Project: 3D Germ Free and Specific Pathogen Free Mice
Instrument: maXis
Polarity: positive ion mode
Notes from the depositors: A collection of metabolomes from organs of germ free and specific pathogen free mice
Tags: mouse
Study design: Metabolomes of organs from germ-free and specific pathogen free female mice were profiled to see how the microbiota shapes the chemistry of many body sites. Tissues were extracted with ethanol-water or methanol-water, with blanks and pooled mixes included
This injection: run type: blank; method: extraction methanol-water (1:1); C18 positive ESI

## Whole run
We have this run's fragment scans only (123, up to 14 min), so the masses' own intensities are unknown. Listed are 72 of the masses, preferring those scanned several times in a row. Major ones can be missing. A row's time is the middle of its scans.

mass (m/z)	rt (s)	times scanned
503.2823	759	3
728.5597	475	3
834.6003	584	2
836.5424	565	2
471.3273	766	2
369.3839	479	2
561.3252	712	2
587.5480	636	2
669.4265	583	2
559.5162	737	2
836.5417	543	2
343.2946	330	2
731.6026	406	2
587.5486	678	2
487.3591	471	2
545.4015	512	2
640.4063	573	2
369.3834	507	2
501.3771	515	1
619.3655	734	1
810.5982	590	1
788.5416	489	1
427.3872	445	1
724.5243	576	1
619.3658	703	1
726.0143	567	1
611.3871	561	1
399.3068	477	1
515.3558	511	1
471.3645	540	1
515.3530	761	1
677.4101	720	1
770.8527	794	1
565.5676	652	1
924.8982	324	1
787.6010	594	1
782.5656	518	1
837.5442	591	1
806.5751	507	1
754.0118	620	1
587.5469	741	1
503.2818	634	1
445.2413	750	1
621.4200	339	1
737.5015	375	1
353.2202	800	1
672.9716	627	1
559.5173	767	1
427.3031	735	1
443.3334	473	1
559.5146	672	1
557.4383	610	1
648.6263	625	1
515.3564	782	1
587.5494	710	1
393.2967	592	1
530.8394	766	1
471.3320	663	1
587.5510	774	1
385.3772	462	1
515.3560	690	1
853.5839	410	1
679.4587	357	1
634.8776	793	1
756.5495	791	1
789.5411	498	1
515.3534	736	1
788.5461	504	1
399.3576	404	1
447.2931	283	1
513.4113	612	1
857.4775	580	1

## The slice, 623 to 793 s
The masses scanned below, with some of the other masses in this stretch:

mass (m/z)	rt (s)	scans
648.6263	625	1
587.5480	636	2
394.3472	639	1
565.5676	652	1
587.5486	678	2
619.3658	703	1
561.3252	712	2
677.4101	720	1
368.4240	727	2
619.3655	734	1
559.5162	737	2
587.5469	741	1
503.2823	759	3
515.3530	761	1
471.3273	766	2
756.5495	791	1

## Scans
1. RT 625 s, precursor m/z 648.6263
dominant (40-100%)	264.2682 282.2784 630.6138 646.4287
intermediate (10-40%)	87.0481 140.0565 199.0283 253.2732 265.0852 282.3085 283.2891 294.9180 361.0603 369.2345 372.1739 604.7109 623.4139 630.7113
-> Lipid: Cer 18:1;O2/24:1 (C42H81NO3, [M+H]+).
Peak assignments: 264.2682: C18H34N+ | 282.2784: C18H36NO+

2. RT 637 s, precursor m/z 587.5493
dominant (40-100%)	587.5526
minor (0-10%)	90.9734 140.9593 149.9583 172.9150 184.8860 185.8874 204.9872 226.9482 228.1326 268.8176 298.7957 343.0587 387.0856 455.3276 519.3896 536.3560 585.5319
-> Best ion formula, uncertain: C36H72N2NaO2+. This ion alone may not settle the call.

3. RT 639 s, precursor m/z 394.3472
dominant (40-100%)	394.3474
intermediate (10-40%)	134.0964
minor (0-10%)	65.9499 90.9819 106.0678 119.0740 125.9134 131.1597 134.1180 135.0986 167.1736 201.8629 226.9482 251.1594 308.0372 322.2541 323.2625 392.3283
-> Likely formula C28H43N ([M+H]+, ion C28H44N+). Confidence 0.98.
Peak assignments: 134.0964: C9H12N+ | 322.2541: C23H32N+ loss of C5H12 | 323.2625: C23H33N+• | 394.3474: precursor

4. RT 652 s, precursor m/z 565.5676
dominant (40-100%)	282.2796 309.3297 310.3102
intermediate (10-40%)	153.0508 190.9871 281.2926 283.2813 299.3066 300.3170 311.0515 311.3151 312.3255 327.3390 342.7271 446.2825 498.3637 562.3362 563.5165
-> Ion formula C36H73N2O2+; adduct and structure open. A better scan would help confirm this.

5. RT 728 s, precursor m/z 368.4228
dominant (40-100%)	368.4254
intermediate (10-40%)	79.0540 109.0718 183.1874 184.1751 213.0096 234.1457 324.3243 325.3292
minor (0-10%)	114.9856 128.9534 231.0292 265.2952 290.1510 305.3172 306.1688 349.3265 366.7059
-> Best ion formula, uncertain: C25H54N+. A better scan would help confirm this.

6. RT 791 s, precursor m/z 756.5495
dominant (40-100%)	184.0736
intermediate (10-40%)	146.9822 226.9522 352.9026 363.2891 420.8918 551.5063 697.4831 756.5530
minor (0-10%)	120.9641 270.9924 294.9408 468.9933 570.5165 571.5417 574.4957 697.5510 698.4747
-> Tentatively the lipid PC 34:3 (C42H78NO8P, [M+H]+). Confidence 0.57.
Peak assignments: 184.0736: C5H15NO4P+ | 363.2891: C23H39O3+ | 571.5417: C39H71O2+ | 697.4831: C39H70O8P+ loss of C3H9N | 697.5510: C41H78O6P+ loss of CHNO2 | 698.4747: C38H69NO8P+ loss of C4H10 | 756.5530: precursor

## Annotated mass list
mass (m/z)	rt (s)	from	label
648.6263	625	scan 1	Cer 18:1;O2/24:1, C42H81NO3 [M+H]+
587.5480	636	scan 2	tentatively C36H72N2NaO2+
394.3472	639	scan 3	probably C28H43N [M+H]+
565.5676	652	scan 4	probably C36H73N2O2+
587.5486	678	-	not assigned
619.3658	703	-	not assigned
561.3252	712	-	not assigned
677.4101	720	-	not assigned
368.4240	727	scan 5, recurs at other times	tentatively C25H54N+ (perhaps background, or a peak's tail)
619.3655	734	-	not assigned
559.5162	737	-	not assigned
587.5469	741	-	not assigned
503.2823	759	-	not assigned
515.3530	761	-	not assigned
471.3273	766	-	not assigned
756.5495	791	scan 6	tentatively PC 34:3, C42H78NO8P [M+H]+